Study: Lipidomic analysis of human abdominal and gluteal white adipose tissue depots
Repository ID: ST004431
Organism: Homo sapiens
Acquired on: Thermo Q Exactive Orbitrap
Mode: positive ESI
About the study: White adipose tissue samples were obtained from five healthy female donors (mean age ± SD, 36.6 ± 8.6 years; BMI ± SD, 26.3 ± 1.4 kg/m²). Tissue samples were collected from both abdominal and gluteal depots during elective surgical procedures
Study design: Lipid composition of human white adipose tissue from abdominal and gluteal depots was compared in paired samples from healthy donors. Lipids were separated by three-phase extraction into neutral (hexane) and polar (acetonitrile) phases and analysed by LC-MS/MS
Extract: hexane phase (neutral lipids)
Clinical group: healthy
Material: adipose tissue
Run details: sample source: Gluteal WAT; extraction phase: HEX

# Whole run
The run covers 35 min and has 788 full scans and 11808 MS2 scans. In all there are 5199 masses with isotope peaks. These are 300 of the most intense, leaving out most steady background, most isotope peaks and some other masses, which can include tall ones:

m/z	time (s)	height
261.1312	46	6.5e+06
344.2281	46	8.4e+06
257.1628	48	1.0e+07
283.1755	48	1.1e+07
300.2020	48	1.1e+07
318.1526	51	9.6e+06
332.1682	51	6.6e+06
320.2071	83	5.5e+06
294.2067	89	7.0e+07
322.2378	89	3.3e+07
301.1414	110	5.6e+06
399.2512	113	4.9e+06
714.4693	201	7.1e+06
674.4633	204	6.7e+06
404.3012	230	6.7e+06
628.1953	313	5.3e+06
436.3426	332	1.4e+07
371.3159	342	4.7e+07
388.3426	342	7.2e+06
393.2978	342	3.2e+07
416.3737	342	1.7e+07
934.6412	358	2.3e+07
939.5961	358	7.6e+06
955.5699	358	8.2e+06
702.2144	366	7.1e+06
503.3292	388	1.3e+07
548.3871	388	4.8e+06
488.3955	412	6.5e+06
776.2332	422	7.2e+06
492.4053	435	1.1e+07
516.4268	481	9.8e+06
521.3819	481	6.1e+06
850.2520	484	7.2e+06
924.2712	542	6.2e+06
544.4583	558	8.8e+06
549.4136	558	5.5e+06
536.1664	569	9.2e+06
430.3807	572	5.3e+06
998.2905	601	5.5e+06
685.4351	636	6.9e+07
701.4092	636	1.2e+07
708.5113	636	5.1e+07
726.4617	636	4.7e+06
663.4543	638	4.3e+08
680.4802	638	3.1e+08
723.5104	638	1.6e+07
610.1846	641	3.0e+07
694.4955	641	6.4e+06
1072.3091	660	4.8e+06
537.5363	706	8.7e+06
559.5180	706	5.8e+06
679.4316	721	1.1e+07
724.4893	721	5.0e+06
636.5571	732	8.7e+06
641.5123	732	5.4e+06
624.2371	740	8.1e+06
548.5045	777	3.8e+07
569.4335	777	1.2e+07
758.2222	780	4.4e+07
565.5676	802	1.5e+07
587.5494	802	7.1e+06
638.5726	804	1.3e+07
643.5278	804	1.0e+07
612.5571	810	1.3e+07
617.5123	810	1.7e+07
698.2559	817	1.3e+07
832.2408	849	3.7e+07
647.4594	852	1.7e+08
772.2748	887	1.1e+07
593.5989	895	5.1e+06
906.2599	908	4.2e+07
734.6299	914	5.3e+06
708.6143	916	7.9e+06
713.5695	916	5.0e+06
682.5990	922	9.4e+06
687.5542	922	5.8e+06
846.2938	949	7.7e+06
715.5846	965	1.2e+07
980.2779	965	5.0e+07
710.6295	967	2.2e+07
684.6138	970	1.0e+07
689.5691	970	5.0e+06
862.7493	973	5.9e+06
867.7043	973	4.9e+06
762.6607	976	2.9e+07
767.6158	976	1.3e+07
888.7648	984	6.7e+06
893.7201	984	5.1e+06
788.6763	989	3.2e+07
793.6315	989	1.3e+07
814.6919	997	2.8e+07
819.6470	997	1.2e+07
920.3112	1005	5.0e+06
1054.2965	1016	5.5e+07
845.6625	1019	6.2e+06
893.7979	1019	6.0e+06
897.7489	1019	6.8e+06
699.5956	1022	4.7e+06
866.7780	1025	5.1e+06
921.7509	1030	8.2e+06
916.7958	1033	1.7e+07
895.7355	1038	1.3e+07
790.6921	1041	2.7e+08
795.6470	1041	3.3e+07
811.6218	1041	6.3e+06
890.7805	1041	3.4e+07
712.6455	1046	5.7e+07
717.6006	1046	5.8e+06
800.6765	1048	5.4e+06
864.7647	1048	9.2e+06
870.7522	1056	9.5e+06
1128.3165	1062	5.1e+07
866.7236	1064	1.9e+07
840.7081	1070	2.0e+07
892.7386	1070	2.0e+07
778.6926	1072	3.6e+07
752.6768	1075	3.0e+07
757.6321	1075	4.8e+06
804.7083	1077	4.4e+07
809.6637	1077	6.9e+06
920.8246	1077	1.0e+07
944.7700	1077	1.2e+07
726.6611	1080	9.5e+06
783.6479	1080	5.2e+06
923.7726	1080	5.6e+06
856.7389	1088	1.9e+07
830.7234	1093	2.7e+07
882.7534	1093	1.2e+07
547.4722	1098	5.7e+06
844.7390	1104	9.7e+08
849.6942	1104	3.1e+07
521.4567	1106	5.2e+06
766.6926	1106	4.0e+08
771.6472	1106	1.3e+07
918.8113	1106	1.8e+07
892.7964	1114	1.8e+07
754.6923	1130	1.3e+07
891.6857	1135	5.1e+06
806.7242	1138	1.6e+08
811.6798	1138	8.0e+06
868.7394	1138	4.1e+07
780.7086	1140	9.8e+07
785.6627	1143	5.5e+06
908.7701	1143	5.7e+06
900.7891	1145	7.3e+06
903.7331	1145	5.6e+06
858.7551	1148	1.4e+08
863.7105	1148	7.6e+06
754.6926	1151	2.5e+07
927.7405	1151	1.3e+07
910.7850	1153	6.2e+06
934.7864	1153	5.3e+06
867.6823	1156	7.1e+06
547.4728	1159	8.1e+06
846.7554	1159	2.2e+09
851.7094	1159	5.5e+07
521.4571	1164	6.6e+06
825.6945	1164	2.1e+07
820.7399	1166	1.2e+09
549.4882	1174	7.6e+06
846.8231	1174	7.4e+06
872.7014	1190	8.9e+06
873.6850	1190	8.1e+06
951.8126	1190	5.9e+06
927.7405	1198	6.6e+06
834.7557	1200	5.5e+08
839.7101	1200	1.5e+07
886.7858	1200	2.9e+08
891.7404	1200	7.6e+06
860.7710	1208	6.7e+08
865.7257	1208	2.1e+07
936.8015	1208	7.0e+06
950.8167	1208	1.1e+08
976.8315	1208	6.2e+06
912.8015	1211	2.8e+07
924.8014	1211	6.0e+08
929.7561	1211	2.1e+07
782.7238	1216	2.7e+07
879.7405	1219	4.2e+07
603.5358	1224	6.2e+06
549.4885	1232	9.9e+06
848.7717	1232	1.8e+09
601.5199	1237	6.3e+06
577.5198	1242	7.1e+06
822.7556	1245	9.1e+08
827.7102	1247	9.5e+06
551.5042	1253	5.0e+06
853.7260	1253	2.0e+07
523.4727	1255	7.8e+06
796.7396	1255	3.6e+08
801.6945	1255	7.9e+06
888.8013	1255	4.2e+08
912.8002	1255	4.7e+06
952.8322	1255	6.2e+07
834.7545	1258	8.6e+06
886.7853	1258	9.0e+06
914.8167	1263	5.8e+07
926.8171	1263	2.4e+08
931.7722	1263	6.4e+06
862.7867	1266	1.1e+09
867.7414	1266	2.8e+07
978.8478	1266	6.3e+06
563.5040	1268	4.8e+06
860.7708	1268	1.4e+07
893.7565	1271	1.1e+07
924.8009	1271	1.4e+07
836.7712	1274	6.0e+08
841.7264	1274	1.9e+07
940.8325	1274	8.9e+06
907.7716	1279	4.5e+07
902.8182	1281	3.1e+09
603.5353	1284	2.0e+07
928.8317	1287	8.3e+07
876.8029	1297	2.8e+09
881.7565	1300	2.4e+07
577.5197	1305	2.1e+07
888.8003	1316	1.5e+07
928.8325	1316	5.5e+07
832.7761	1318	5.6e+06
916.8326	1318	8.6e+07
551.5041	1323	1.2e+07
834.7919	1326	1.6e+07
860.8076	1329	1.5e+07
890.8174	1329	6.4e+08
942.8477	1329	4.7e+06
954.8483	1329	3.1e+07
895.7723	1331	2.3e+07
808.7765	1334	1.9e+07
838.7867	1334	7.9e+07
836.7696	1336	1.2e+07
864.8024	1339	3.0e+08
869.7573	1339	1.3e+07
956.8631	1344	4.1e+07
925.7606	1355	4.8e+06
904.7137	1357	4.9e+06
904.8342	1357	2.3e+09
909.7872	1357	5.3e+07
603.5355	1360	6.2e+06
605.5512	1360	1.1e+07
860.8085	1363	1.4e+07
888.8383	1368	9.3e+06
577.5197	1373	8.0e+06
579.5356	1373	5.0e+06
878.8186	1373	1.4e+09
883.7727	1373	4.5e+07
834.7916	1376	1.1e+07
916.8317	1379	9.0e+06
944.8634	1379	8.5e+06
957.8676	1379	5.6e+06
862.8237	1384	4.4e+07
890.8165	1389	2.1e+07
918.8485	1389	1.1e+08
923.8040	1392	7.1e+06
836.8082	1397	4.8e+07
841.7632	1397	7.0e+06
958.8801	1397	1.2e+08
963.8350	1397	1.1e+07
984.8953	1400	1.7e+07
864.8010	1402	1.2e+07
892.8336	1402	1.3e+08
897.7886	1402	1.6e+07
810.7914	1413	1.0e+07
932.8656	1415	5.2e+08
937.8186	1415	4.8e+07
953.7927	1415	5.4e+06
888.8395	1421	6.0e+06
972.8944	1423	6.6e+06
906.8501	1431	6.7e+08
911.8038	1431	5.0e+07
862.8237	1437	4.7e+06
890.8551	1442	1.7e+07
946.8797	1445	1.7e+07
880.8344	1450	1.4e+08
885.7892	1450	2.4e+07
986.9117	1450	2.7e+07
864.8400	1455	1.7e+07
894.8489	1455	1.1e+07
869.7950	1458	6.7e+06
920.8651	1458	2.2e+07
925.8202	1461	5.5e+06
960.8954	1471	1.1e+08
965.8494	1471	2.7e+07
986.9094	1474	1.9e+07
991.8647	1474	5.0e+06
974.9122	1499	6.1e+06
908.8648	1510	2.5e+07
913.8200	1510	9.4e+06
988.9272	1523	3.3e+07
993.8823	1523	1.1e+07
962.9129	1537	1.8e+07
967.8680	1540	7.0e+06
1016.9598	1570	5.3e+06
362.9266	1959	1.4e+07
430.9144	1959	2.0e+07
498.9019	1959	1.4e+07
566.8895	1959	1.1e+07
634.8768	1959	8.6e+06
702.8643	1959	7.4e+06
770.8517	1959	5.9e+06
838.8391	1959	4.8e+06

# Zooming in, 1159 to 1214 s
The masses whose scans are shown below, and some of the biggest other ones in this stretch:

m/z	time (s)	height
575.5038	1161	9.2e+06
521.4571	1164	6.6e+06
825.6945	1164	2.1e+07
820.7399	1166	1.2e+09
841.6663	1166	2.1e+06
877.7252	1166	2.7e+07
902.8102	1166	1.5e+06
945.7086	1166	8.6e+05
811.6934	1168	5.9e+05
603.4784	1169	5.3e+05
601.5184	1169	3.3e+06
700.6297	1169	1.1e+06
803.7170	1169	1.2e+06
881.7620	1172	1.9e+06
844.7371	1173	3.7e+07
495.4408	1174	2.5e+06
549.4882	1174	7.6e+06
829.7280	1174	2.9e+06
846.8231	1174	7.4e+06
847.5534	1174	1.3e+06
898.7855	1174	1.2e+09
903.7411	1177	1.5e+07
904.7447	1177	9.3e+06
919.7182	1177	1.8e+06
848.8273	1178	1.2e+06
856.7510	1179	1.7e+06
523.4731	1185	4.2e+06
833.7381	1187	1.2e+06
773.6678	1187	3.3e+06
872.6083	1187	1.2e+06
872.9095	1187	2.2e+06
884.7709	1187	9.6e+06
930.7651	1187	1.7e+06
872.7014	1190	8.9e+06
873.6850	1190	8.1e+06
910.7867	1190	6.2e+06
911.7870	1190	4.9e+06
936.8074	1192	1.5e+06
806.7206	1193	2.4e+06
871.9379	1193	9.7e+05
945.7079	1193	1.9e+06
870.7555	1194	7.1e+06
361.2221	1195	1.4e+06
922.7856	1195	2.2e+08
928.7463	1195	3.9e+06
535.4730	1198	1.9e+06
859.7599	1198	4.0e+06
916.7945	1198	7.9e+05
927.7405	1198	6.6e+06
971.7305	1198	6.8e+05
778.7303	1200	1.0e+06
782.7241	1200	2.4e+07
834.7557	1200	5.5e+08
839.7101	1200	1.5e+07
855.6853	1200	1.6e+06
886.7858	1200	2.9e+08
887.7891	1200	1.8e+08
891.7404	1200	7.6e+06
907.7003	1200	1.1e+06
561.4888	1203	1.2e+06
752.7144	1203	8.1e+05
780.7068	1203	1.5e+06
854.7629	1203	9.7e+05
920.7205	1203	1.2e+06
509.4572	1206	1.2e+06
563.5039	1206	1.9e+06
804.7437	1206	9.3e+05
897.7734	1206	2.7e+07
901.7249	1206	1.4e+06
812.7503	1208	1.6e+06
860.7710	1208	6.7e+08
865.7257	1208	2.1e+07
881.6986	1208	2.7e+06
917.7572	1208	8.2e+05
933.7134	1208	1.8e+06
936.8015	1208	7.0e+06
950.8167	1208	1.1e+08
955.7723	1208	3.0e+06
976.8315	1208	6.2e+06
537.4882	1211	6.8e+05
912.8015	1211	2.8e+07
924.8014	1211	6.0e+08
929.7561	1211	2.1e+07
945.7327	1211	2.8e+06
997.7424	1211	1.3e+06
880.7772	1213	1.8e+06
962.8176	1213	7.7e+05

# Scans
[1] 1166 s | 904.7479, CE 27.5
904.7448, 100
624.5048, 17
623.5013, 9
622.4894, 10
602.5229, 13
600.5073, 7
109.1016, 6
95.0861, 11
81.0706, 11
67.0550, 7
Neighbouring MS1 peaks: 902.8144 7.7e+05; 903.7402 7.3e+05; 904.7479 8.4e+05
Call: Composition C57H100NaO6+; not identified further. Likely class: Glycerolipids. What was isolated is the M+1 isotope of that ion.

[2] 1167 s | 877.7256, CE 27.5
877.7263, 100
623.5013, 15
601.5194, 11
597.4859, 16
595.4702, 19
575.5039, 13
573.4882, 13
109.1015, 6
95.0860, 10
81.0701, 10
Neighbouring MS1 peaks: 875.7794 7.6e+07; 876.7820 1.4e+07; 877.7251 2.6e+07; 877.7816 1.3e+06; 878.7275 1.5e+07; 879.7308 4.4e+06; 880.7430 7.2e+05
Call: Likely formula C55H98O6 ([M+Na]+, ion C55H98NaO6+).
Assigned peaks: 877.7263 C55H98NaO6+ (precursor) | 597.4859 C37H66NaO4+ | 595.4702 C37H64NaO4+ | 109.1015 C8H13+ | 95.0860 C7H11+ | 81.0701 C6H9+

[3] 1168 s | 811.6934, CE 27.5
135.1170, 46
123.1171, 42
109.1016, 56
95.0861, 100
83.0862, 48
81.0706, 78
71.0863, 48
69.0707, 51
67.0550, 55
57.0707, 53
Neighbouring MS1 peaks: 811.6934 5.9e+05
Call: Low-mass fragments fit 109.1016 C8H13+, 95.0861 C7H11+, 83.0862 C6H11+, 81.0706 C6H9+, 71.0863 C5H11+, 69.0707 C5H9+, 67.0550 C5H7+, 57.0707 C4H9+.

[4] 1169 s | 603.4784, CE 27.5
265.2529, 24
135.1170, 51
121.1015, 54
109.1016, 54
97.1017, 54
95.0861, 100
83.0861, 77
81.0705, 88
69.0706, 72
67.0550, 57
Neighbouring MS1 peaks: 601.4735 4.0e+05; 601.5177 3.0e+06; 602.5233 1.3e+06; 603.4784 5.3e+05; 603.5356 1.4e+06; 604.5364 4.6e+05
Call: Candidate ion formulas, none certain: C41H63O3+, score 0.76. If C41H63O3+: peaks explained: 265.2529 C18H33O+, 109.1016 C8H13+, 97.1017 C7H13+, 95.0861 C7H11+, 83.0861 C6H11+, 81.0705 C6H9+, 69.0706 C5H9+, 67.0550 C5H7+. The spectrum may be mixed.

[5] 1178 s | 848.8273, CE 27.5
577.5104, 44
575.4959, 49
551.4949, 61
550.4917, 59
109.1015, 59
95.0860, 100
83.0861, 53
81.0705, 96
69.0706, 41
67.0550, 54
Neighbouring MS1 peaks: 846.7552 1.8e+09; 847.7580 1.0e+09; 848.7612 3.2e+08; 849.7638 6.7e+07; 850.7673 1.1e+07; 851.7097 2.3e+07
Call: Low-mass fragments fit 109.1015 C8H13+, 95.0860 C7H11+, 83.0861 C6H11+, 81.0705 C6H9+, 69.0706 C5H9+, 67.0550 C5H7+. The spectrum may be mixed.

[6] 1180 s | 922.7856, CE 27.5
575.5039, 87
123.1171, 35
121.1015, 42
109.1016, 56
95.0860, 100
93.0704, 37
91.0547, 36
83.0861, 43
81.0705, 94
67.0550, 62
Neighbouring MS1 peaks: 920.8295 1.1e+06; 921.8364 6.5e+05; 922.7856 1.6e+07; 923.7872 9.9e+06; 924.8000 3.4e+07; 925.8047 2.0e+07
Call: Level 3: TG 56:7 | C59H100O6 | [M+NH4]+. Sum composition; the individual chains are not resolved.
Assigned peaks: 575.5039 C37H67O4+ | 109.1016 C8H13+ | 95.0860 C7H11+ | 93.0704 C7H9+ | 91.0547 C7H7+ | 83.0861 C6H11+ | 81.0705 C6H9+ | 67.0550 C5H7+

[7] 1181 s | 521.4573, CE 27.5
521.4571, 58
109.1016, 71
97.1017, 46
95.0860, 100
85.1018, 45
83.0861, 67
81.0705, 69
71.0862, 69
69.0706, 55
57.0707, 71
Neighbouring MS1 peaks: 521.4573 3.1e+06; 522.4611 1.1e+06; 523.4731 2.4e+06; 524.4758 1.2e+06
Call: Composition C33H61O4+; not identified further. Likely class: Glycerolipids.
Assigned peaks: 521.4571 C33H61O4+ (precursor) | 109.1016 C8H13+ | 97.1017 C7H13+ | 95.0860 C7H11+ | 85.1018 C6H13+ | 83.0861 C6H11+ | 81.0705 C6H9+ | 71.0862 C5H11+ | 69.0706 C5H9+ | 57.0707 C4H9+

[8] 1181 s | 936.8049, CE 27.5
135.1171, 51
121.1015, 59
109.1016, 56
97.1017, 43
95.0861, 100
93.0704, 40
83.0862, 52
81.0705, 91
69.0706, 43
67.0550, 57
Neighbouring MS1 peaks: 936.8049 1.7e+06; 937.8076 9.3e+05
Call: [M+NH4]+ of TG 57:7, C60H102O6 (rule-based lipid annotation). Sum composition; the individual chains are not resolved.
Assigned peaks: 109.1016 C8H13+ | 97.1017 C7H13+ | 95.0861 C7H11+ | 93.0704 C7H9+ | 83.0862 C6H11+ | 81.0705 C6H9+ | 69.0706 C5H9+ | 67.0550 C5H7+

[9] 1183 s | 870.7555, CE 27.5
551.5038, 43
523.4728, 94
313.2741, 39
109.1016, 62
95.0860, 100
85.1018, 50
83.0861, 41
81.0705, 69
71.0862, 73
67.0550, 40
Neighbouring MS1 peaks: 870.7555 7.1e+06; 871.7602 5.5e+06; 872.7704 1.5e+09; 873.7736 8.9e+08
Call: Level 3: TG 52:5 | C55H96O6 | [M+NH4]+.
Assigned peaks: 551.5038 C35H67O4+ | 523.4728 C33H63O4+ | 313.2741 C19H37O3+ | 109.1016 C8H13+ | 95.0860 C7H11+ | 85.1018 C6H13+ | 83.0861 C6H11+ | 81.0705 C6H9+ | 71.0862 C5H11+ | 67.0550 C5H7+

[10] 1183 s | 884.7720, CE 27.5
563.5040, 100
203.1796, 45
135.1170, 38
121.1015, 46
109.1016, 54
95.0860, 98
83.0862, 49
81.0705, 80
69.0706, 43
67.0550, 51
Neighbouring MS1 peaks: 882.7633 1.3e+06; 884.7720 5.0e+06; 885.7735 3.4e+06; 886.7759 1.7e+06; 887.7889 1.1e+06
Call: [M+NH4]+ of TG 53:5, C56H98O6 (rule-based lipid annotation).
Assigned peaks: 563.5040 C36H67O4+ | 203.1796 C15H23+ | 109.1016 C8H13+ | 95.0860 C7H11+ | 83.0862 C6H11+ | 81.0705 C6H9+ | 69.0706 C5H9+ | 67.0550 C5H7+

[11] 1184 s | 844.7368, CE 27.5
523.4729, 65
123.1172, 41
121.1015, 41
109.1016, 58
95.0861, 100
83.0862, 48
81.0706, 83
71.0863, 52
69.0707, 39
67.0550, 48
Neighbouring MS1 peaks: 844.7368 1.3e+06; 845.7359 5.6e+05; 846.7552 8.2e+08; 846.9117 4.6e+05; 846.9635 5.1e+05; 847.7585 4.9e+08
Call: [M+NH4]+ of TG 50:4, C53H94O6 (rule-based lipid annotation).
Assigned peaks: 523.4729 C33H63O4+ | 109.1016 C8H13+ | 95.0861 C7H11+ | 83.0862 C6H11+ | 81.0706 C6H9+ | 71.0863 C5H11+ | 69.0707 C5H9+ | 67.0550 C5H7+

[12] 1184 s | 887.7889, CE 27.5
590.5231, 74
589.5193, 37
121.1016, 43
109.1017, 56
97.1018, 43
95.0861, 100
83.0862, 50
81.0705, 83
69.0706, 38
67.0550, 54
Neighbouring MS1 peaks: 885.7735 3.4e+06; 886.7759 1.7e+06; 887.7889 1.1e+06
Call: Best ion formula, uncertain: C56H104NO6+.

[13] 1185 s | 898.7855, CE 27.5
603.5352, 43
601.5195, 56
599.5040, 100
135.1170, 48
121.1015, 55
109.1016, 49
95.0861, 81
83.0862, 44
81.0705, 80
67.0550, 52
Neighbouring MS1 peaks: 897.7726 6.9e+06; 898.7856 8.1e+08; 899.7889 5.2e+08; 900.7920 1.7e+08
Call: Lipid: TG 54:5 (C57H100O6, [M+NH4]+). Only the total of carbons and double bonds is known.
Assigned peaks: 603.5352 C39H71O4+ | 601.5195 C39H69O4+ | 599.5040 C39H67O4+ | 109.1016 C8H13+ | 95.0861 C7H11+ | 83.0862 C6H11+ | 81.0705 C6H9+ | 67.0550 C5H7+

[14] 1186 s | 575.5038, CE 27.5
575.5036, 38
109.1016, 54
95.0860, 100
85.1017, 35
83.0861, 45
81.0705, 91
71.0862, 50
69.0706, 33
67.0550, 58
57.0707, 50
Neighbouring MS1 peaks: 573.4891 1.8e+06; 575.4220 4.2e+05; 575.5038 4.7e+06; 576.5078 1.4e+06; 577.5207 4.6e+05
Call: Composition C37H67O4+; not identified further.
Assigned peaks: 575.5036 C37H67O4+ (precursor) | 109.1016 C8H13+ | 95.0860 C7H11+ | 85.1017 C6H13+ | 83.0861 C6H11+ | 81.0705 C6H9+ | 71.0862 C5H11+ | 69.0706 C5H9+ | 67.0550 C5H7+ | 57.0707 C4H9+

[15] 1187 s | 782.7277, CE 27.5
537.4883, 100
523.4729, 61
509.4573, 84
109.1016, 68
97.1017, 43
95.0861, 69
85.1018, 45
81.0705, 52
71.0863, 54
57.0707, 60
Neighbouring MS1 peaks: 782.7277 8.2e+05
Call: Lipid: TG 45:0 (C48H92O6, [M+NH4]+).
Assigned peaks: 537.4883 C34H65O4+ | 523.4729 C33H63O4+ | 509.4573 C32H61O4+ | 109.1016 C8H13+ | 97.1017 C7H13+ | 95.0861 C7H11+ | 85.1018 C6H13+ | 81.0705 C6H9+ | 71.0863 C5H11+ | 57.0707 C4H9+

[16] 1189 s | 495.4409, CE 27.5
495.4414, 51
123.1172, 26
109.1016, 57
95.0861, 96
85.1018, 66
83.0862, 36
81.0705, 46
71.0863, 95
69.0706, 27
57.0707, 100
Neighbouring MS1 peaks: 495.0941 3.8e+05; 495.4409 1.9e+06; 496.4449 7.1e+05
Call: Likely formula C31H60O5 ([M+H-H2O]+, ion C31H59O4+). Likely class: Glycerolipids.
Assigned peaks: 495.4414 C31H59O4+ (precursor) | 109.1016 C8H13+ | 95.0861 C7H11+ | 85.1018 C6H13+ | 83.0862 C6H11+ | 81.0705 C6H9+ | 71.0863 C5H11+ | 69.0706 C5H9+ | 57.0707 C4H9+

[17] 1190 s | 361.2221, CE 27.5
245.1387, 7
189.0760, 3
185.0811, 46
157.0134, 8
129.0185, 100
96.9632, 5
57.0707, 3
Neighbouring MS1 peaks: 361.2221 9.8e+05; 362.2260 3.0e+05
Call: Level 2: Tributyl citrate | C18H32O7 | [M+H]+ | CCCCOC(=O)CC(O)(CC(=O)OCCCC)C(=O)OCCCC.
Assigned peaks: 185.0811 C9H13O4+ loss of C9H20O3 | 157.0134 C6H5O5+ | 129.0185 C5H5O4+ | 57.0707 C4H9+

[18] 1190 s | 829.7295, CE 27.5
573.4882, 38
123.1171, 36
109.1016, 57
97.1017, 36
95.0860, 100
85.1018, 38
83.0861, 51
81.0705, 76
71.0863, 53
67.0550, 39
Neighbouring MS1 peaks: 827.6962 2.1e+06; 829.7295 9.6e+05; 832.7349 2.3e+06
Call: Best ion formula, uncertain: C53H97O6+.
Assigned peaks: 573.4882 C37H65O4+ | 109.1016 C8H13+ | 97.1017 C7H13+ | 95.0860 C7H11+ | 85.1018 C6H13+ | 83.0861 C6H11+ | 81.0705 C6H9+ | 71.0863 C5H11+ | 67.0550 C5H7+

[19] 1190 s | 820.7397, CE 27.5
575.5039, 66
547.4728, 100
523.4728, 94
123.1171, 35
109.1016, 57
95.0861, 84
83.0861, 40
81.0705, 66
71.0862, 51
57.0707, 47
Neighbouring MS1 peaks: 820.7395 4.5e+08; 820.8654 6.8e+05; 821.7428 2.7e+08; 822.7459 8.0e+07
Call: [M+NH4]+ of TG 48:2, C51H94O6 (rule-based lipid annotation).
Assigned peaks: 575.5039 C37H67O4+ | 547.4728 C35H63O4+ | 523.4728 C33H63O4+ | 109.1016 C8H13+ | 95.0861 C7H11+ | 83.0861 C6H11+ | 81.0705 C6H9+ | 71.0862 C5H11+ | 57.0707 C4H9+

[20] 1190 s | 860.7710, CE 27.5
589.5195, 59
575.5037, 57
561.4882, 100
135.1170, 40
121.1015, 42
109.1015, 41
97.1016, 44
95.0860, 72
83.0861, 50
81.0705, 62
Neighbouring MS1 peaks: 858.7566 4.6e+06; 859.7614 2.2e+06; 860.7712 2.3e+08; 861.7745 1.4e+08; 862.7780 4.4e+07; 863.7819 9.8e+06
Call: Lipid: TG 51:3 (C54H98O6, [M+NH4]+).
Assigned peaks: 589.5195 C38H69O4+ | 561.4882 C36H65O4+ | 109.1015 C8H13+ | 97.1016 C7H13+ | 95.0860 C7H11+ | 83.0861 C6H11+ | 81.0705 C6H9+

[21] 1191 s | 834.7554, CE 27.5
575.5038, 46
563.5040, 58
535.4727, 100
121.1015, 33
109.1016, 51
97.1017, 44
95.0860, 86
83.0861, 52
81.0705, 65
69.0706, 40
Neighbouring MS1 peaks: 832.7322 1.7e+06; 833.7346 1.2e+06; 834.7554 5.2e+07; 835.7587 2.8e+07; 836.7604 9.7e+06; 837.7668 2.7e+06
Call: [M+NH4]+ of TG 49:2, C52H96O6 (rule-based lipid annotation).
Assigned peaks: 575.5038 C37H67O4+ | 563.5040 C36H67O4+ | 535.4727 C34H63O4+ | 109.1016 C8H13+ | 97.1017 C7H13+ | 95.0860 C7H11+ | 83.0861 C6H11+ | 81.0705 C6H9+ | 69.0706 C5H9+

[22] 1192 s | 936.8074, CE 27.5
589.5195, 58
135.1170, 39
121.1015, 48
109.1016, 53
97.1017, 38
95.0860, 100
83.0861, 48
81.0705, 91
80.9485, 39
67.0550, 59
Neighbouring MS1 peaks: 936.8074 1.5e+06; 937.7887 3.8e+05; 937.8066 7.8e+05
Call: Composition C60H106NO6+; not identified further. Likely class: Glycerolipids.
Assigned peaks: 589.5195 C38H69O4+ | 109.1016 C8H13+ | 97.1017 C7H13+ | 95.0860 C7H11+ | 83.0861 C6H11+ | 81.0705 C6H9+ | 67.0550 C5H7+

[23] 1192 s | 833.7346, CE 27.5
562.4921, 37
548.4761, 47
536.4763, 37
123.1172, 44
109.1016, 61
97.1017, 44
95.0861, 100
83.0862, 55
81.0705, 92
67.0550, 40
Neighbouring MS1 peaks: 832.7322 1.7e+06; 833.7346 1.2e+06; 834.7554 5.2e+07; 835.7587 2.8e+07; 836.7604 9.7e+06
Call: Composition C51H97N2O6+; not identified further. Another ion of the same compound would help confirm this.
Assigned peaks: 109.1016 C8H13+ | 97.1017 C7H13+ | 95.0861 C7H11+ | 83.0862 C6H11+ | 81.0705 C6H9+ | 67.0550 C5H7+

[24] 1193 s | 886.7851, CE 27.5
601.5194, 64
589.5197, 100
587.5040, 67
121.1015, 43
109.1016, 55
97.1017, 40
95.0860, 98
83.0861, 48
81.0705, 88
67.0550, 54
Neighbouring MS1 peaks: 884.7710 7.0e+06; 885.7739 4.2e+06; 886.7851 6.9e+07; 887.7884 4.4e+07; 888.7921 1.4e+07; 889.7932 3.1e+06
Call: triacylglycerol; TG 53:4; C56H100O6; [M+NH4]+.
Assigned peaks: 601.5194 C39H69O4+ | 589.5197 C38H69O4+ | 587.5040 C38H67O4+ | 109.1016 C8H13+ | 97.1017 C7H13+ | 95.0860 C7H11+ | 83.0861 C6H11+ | 81.0705 C6H9+ | 67.0550 C5H7+

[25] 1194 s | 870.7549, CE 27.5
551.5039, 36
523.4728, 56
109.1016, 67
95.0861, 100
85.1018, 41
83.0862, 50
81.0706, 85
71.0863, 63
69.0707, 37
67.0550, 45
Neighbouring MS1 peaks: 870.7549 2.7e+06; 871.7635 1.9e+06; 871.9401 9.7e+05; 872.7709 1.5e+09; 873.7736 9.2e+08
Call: [M+NH4]+ of TG 52:5, C55H96O6 (rule-based lipid annotation).
Assigned peaks: 551.5039 C35H67O4+ | 523.4728 C33H63O4+ | 109.1016 C8H13+ | 95.0861 C7H11+ | 85.1018 C6H13+ | 83.0862 C6H11+ | 81.0706 C6H9+ | 71.0863 C5H11+ | 69.0707 C5H9+ | 67.0550 C5H7+

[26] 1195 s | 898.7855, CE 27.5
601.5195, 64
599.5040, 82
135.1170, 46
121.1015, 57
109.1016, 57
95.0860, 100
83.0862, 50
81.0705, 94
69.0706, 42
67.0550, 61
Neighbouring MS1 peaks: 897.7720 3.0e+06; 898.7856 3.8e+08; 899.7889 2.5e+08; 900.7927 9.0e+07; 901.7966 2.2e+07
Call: Lipid: TG 54:5 (C57H100O6, [M+NH4]+).
Assigned peaks: 601.5195 C39H69O4+ | 599.5040 C39H67O4+ | 109.1016 C8H13+ | 95.0860 C7H11+ | 83.0862 C6H11+ | 81.0705 C6H9+ | 69.0706 C5H9+ | 67.0550 C5H7+

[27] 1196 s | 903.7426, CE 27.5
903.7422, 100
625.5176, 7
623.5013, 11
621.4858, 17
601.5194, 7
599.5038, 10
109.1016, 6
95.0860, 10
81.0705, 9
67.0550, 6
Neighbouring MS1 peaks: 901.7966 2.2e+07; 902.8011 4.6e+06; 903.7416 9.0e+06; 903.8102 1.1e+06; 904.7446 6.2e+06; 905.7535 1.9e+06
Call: Appears at about the same time as scan 13, and together they fit one molecule, C57H100O6, as [M+NH4]+ there and [M+Na]+ here. So this ion is probably C57H100NaO6+.
Assigned peaks: 903.7422 C57H100NaO6+ (precursor) | 625.5176 C39H70NaO4+ | 621.4858 C39H66NaO4+ | 109.1016 C8H13+ | 95.0860 C7H11+ | 81.0705 C6H9+ | 67.0550 C5H7+

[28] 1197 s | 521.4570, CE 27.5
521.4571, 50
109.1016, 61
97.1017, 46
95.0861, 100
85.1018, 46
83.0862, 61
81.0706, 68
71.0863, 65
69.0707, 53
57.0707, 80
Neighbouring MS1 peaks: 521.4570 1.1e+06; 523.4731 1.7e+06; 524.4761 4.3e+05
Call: Likely formula C33H62O5 ([M+H-H2O]+, ion C33H61O4+). Likely class: Glycerolipids.
Assigned peaks: 521.4571 C33H61O4+ (precursor) | 109.1016 C8H13+ | 97.1017 C7H13+ | 95.0861 C7H11+ | 85.1018 C6H13+ | 83.0862 C6H11+ | 81.0706 C6H9+ | 71.0863 C5H11+ | 69.0707 C5H9+ | 57.0707 C4H9+

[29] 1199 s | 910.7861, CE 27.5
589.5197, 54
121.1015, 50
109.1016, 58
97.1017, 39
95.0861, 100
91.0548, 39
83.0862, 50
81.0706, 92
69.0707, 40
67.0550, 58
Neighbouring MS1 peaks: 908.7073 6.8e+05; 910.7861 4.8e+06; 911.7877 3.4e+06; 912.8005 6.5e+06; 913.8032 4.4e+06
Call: Best ion formula, uncertain: C58H104NO6+.
Assigned peaks: 589.5197 C38H69O4+ | 109.1016 C8H13+ | 97.1017 C7H13+ | 95.0861 C7H11+ | 91.0548 C7H7+ | 83.0862 C6H11+ | 81.0706 C6H9+ | 69.0707 C5H9+ | 67.0550 C5H7+

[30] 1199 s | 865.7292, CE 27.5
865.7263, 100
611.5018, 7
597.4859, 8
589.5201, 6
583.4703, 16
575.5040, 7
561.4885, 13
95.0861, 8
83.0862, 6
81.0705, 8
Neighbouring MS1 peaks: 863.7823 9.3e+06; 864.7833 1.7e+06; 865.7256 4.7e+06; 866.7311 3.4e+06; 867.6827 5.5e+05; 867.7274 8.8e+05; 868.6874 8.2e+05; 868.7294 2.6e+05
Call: Comes out with scan 20, and together they fit one molecule, C54H98O6, as [M+NH4]+ there and [M+Na]+ here. The ion is then C54H98NaO6+.
Assigned peaks: 865.7263 C54H98NaO6+ (precursor) | 611.5018 C38H68NaO4+ | 597.4859 C37H66NaO4+ | 583.4703 C36H64NaO4+ | 95.0861 C7H11+ | 83.0862 C6H11+ | 81.0705 C6H9+

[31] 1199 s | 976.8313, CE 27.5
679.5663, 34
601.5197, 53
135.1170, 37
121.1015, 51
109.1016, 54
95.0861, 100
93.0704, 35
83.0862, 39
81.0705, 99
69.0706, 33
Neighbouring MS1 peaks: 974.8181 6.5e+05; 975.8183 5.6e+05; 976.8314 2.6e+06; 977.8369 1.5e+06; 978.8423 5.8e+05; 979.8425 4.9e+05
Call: Level 3: TG 60:8 | C63H106O6 | [M+NH4]+. Only the total of carbons and double bonds is known.
Assigned peaks: 601.5197 C39H69O4+ | 109.1016 C8H13+ | 95.0861 C7H11+ | 93.0704 C7H9+ | 83.0862 C6H11+ | 81.0705 C6H9+ | 69.0706 C5H9+

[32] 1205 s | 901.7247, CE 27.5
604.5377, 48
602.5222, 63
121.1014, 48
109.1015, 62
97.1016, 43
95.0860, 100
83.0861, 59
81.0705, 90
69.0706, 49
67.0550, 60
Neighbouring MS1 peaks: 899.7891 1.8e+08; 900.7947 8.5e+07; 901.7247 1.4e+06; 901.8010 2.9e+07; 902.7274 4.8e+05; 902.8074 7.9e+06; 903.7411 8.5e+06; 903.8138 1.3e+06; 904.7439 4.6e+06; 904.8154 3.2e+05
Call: Best ion formula, uncertain: C57H98NaO6+. The spectrum may be mixed.
Assigned peaks: 109.1015 C8H13+ | 97.1016 C7H13+ | 95.0860 C7H11+ | 83.0861 C6H11+ | 81.0705 C6H9+ | 69.0706 C5H9+ | 67.0550 C5H7+

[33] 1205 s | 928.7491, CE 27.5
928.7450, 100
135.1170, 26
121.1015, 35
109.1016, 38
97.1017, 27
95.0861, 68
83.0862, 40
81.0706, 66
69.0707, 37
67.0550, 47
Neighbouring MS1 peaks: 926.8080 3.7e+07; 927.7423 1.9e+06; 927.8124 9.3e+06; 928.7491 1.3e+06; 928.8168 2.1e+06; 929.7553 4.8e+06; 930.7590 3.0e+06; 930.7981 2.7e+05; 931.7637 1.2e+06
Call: Best ion formula, uncertain: C59H100NaO6+. The spectrum may be mixed.

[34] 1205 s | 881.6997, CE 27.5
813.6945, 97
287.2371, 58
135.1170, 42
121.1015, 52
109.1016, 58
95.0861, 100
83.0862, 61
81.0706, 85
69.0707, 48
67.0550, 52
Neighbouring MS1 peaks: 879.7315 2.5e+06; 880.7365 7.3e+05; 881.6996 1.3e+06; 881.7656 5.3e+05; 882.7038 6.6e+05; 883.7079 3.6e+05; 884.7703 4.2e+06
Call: This mass peaks at the same time as that of scan 20, and the two masses fit one molecule, C54H98O6, as [M+NH4]+ there and [M+K]+ here. The ion is then C54H98KO6+.
Assigned peaks: 287.2371 C20H31O+ | 109.1016 C8H13+ | 95.0861 C7H11+ | 83.0862 C6H11+ | 81.0706 C6H9+ | 69.0707 C5H9+ | 67.0550 C5H7+

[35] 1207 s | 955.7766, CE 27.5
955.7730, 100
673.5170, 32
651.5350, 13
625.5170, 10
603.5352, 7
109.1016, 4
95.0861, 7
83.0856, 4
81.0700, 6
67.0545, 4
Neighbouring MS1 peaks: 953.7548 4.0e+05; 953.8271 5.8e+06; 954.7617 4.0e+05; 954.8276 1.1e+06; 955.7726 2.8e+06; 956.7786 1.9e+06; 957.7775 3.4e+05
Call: Composition C61H104NaO6+; not identified further. Likely class: Glycerolipids.
Assigned peaks: 955.7730 C61H104NaO6+ (precursor) | 651.5350 C41H72NaO4+ | 625.5170 C39H70NaO4+ | 109.1016 C8H13+ | 95.0861 C7H11+ | 83.0856 C6H11+ | 81.0700 C6H9+ | 67.0545 C5H7+

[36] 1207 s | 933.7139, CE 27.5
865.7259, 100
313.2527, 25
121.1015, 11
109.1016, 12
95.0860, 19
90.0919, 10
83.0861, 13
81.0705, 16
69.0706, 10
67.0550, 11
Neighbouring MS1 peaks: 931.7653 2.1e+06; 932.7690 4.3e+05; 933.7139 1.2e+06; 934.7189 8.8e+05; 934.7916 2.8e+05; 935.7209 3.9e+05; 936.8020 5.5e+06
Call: Low-mass fragments fit 109.1016 C8H13+, 95.0860 C7H11+, 90.0919 C4H12NO+, 83.0861 C6H11+, 81.0705 C6H9+, 69.0706 C5H9+, 67.0550 C5H7+.

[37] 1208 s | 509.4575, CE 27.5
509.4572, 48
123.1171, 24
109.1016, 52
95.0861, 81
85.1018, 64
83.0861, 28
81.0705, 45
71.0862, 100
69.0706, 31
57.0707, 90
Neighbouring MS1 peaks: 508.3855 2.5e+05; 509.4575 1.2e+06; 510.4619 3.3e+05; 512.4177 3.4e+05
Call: Composition C32H61O4+; not identified further. May be an in-source fragment.
Assigned peaks: 509.4572 C32H61O4+ (precursor) | 109.1016 C8H13+ | 95.0861 C7H11+ | 85.1018 C6H13+ | 83.0861 C6H11+ | 81.0705 C6H9+ | 71.0862 C5H11+ | 69.0706 C5H9+ | 57.0707 C4H9+

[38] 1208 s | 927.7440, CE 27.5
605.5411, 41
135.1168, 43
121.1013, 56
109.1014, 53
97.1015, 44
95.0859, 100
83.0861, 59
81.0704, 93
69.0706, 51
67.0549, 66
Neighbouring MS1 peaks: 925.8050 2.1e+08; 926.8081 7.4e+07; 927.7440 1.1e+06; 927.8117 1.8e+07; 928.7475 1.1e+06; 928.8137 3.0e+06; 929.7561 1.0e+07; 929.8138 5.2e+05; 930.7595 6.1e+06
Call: This mass peaks at the same time as that of scan 6, and the two masses fit one molecule, C59H100O6, as [M+NH4]+ there and [M+Na]+ here. The ion is then C59H100NaO6+.
Assigned peaks: 109.1014 C8H13+ | 97.1015 C7H13+ | 95.0859 C7H11+ | 83.0861 C6H11+ | 81.0704 C6H9+ | 69.0706 C5H9+ | 67.0549 C5H7+

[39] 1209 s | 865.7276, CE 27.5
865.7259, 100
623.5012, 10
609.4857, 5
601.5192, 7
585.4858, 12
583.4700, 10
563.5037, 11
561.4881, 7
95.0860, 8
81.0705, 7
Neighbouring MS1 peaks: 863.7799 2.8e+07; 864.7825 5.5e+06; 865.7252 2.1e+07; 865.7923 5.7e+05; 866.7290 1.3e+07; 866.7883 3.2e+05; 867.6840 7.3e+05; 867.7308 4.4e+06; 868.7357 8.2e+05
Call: This mass peaks at the same time as that of scan 20, and together they fit one molecule, C54H98O6, as [M+NH4]+ there and [M+Na]+ here. So this ion is probably C54H98NaO6+.
Assigned peaks: 865.7259 C54H98NaO6+ (precursor) | 609.4857 C38H66NaO4+ | 601.5192 C37H70NaO4+ | 585.4858 C36H66NaO4+ | 563.5037 C34H68NaO4+ | 95.0860 C7H11+ | 81.0705 C6H9+

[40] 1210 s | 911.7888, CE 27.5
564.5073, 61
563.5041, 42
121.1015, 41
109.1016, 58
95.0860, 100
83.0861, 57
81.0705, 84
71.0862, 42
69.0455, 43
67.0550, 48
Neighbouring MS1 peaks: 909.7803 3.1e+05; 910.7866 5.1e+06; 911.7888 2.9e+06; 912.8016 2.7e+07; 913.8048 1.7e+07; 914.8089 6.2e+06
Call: Best ion formula, uncertain: C58H104NO6+.

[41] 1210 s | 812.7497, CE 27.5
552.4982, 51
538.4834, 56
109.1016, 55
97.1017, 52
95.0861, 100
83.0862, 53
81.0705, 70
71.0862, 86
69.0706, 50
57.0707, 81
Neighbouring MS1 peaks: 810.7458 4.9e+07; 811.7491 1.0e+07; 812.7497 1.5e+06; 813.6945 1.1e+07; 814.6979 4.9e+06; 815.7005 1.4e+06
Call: Low-mass fragments fit 109.1016 C8H13+, 97.1017 C7H13+, 95.0861 C7H11+, 83.0862 C6H11+, 81.0705 C6H9+, 71.0862 C5H11+, 69.0706 C5H9+, 57.0707 C4H9+.

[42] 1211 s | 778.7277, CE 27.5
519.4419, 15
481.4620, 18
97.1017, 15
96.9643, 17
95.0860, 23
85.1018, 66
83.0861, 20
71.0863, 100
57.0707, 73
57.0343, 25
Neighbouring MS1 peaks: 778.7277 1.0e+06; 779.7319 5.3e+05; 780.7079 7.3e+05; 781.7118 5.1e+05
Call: Best ion formula, uncertain: C49H96NO5+.
Assigned peaks: 481.4620 C31H61O3+ | 97.1017 C7H13+ | 95.0860 C7H11+ | 85.1018 C6H13+ | 83.0861 C6H11+ | 71.0863 C5H11+ | 57.0707 C4H9+ | 57.0343 C3H5O+

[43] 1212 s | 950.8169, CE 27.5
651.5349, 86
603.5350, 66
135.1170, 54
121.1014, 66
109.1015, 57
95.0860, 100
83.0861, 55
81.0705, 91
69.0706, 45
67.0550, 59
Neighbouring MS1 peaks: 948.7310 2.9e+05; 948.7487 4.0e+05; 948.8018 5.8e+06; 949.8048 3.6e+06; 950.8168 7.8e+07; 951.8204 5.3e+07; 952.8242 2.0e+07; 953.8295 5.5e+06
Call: Level 3: TG 58:7 | C61H104O6 | [M+NH4]+. Only the total of carbons and double bonds is known.
Assigned peaks: 109.1015 C8H13+ | 95.0860 C7H11+ | 83.0861 C6H11+ | 81.0705 C6H9+ | 69.0706 C5H9+ | 67.0550 C5H7+

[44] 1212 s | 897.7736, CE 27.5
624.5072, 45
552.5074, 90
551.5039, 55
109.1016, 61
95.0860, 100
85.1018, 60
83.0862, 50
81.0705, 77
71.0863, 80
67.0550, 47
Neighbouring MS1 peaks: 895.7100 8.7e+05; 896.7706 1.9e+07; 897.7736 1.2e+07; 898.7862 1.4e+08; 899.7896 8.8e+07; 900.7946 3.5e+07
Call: Best ion formula, uncertain: C57H102NO6+.

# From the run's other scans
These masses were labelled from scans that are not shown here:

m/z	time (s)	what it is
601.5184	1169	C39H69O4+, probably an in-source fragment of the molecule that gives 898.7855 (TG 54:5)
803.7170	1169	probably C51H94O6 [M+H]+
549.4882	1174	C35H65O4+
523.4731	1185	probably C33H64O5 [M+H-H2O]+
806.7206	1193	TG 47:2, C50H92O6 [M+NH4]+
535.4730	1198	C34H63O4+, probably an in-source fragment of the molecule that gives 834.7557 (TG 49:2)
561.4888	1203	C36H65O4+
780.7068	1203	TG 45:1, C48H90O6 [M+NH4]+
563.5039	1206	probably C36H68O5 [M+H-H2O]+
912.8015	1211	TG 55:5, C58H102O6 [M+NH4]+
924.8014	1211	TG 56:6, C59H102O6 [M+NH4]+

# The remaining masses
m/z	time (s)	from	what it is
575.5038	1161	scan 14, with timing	C37H67O4+, probably an in-source fragment of the molecule that gives 820.7399 (TG 48:2)
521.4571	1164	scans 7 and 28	probably C33H62O5 [M+H-H2O]+
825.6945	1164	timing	probably [M+Na]+ of the molecule that gives 820.7399 (TG 48:2)
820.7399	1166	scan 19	TG 48:2, C51H94O6 [M+NH4]+
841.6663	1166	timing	probably [M+K]+ of the molecule that gives 820.7399 (TG 48:2)
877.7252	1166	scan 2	probably C55H98O6 [M+Na]+
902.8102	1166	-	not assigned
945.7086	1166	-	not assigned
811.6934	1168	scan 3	not assigned
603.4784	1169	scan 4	not assigned
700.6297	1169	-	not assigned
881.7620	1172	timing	probably [M+H]+ of the molecule that gives 898.7855 (TG 54:5)
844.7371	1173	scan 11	TG 50:4, C53H94O6 [M+NH4]+
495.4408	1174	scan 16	probably C31H60O5 [M+H-H2O]+
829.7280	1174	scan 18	tentatively C53H97O6+
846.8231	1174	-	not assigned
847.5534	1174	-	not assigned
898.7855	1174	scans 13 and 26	TG 54:5, C57H100O6 [M+NH4]+
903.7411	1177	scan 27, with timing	probably [M+Na]+ of the molecule that gives 898.7855 (TG 54:5)
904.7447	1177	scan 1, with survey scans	probably an isotope peak of 903.7411
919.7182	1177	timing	probably [M+K]+ of the molecule that gives 898.7855 (TG 54:5)
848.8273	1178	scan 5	not assigned
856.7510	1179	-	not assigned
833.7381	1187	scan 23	probably C51H97N2O6+
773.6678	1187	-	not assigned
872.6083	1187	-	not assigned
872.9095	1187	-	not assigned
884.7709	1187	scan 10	TG 53:5, C56H98O6 [M+NH4]+
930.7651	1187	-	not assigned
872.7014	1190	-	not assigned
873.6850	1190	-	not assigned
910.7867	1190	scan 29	tentatively C58H104NO6+
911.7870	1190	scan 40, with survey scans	probably an isotope peak of 910.7867
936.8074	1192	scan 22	C60H106NO6+
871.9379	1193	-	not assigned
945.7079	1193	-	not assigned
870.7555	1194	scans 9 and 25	TG 52:5, C55H96O6 [M+NH4]+
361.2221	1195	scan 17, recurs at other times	putatively Tributyl citrate, C18H32O7 [M+H]+, usually a lab contaminant (perhaps background, or a peak's tail)
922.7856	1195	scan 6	TG 56:7, C59H100O6 [M+NH4]+
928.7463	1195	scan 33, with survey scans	probably an isotope peak of 927.7405
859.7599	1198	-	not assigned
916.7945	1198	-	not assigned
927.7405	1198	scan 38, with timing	probably [M+Na]+ of the molecule that gives 922.7856 (TG 56:7)
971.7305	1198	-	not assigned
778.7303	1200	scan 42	tentatively C49H96NO5+
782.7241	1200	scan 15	TG 45:0, C48H92O6 [M+NH4]+
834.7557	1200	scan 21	TG 49:2, C52H96O6 [M+NH4]+
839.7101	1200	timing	probably [M+Na]+ of the molecule that gives 834.7557 (TG 49:2)
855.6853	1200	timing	probably [M+K]+ of the molecule that gives 834.7557 (TG 49:2)
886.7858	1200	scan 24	TG 53:4, C56H100O6 [M+NH4]+
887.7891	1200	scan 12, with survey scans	probably an isotope peak of 886.7858
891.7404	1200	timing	probably [M+Na]+ of the molecule that gives 886.7858 (TG 53:4)
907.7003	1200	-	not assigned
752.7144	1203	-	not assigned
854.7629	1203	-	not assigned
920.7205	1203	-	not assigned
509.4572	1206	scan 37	C32H61O4+
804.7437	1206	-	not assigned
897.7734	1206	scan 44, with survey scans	probably an isotope peak of 896.7702
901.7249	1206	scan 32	tentatively C57H98NaO6+ (the spectrum may be mixed)
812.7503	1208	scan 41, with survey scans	probably an isotope peak of 808.7397
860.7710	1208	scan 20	TG 51:3, C54H98O6 [M+NH4]+
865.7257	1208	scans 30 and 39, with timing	probably [M+Na]+ of the molecule that gives 860.7710 (TG 51:3)
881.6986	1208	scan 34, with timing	probably [M+K]+ of the molecule that gives 860.7710 (TG 51:3)
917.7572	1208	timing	probably [M+Na]+ of the molecule that gives 912.8015 (TG 55:5)
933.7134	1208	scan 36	not assigned
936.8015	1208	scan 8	TG 57:7, C60H102O6 [M+NH4]+
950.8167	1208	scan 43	TG 58:7, C61H104O6 [M+NH4]+
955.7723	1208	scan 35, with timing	probably [M+Na]+ of the molecule that gives 950.8167 (TG 58:7)
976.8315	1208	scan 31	TG 60:8, C63H106O6 [M+NH4]+
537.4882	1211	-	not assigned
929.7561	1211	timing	probably [M+Na]+ of the molecule that gives 924.8014 (TG 56:6)
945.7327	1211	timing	probably [M+K]+ of the molecule that gives 924.8014 (TG 56:6)
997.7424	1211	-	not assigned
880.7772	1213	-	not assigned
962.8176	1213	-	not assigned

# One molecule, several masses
- At 1166 s, 4 masses probably come from one molecule, TG 48:2 (C51H94O6): 820.7399 [M+NH4]+, 825.6945 [M+Na]+, 841.6663 [M+K]+ and 575.5038 fragment.
- At 1174 s, 5 masses probably come from one molecule, TG 54:5 (C57H100O6): 898.7855 [M+NH4]+, 881.7620 [M+H]+, 903.7411 [M+Na]+, 919.7182 [M+K]+ and 601.5184 fragment.
- At 1195 s, 2 masses probably come from one molecule, TG 56:7 (C59H100O6): 922.7856 [M+NH4]+ and 927.7405 [M+Na]+.
- At 1200 s, 4 masses probably come from one molecule, TG 49:2 (C52H96O6): 834.7557 [M+NH4]+, 839.7101 [M+Na]+, 855.6853 [M+K]+ and 535.4730 fragment.
- At 1200 s, 2 masses probably come from one molecule, TG 53:4 (C56H100O6): 886.7858 [M+NH4]+ and 891.7404 [M+Na]+.
- At 1208 s, 3 masses probably come from one molecule, TG 51:3 (C54H98O6): 860.7710 [M+NH4]+, 865.7257 [M+Na]+ and 881.6986 [M+K]+.
- At 1208 s, 2 masses probably come from one molecule, TG 58:7 (C61H104O6): 950.8167 [M+NH4]+ and 955.7723 [M+Na]+.
- At 1211 s, 3 masses probably come from one molecule, TG 56:6 (C59H102O6): 924.8014 [M+NH4]+, 929.7561 [M+Na]+ and 945.7327 [M+K]+.
- At 1211 s, 2 masses probably come from one molecule, TG 55:5 (C58H102O6): 912.8015 [M+NH4]+ and 917.7572 [M+Na]+.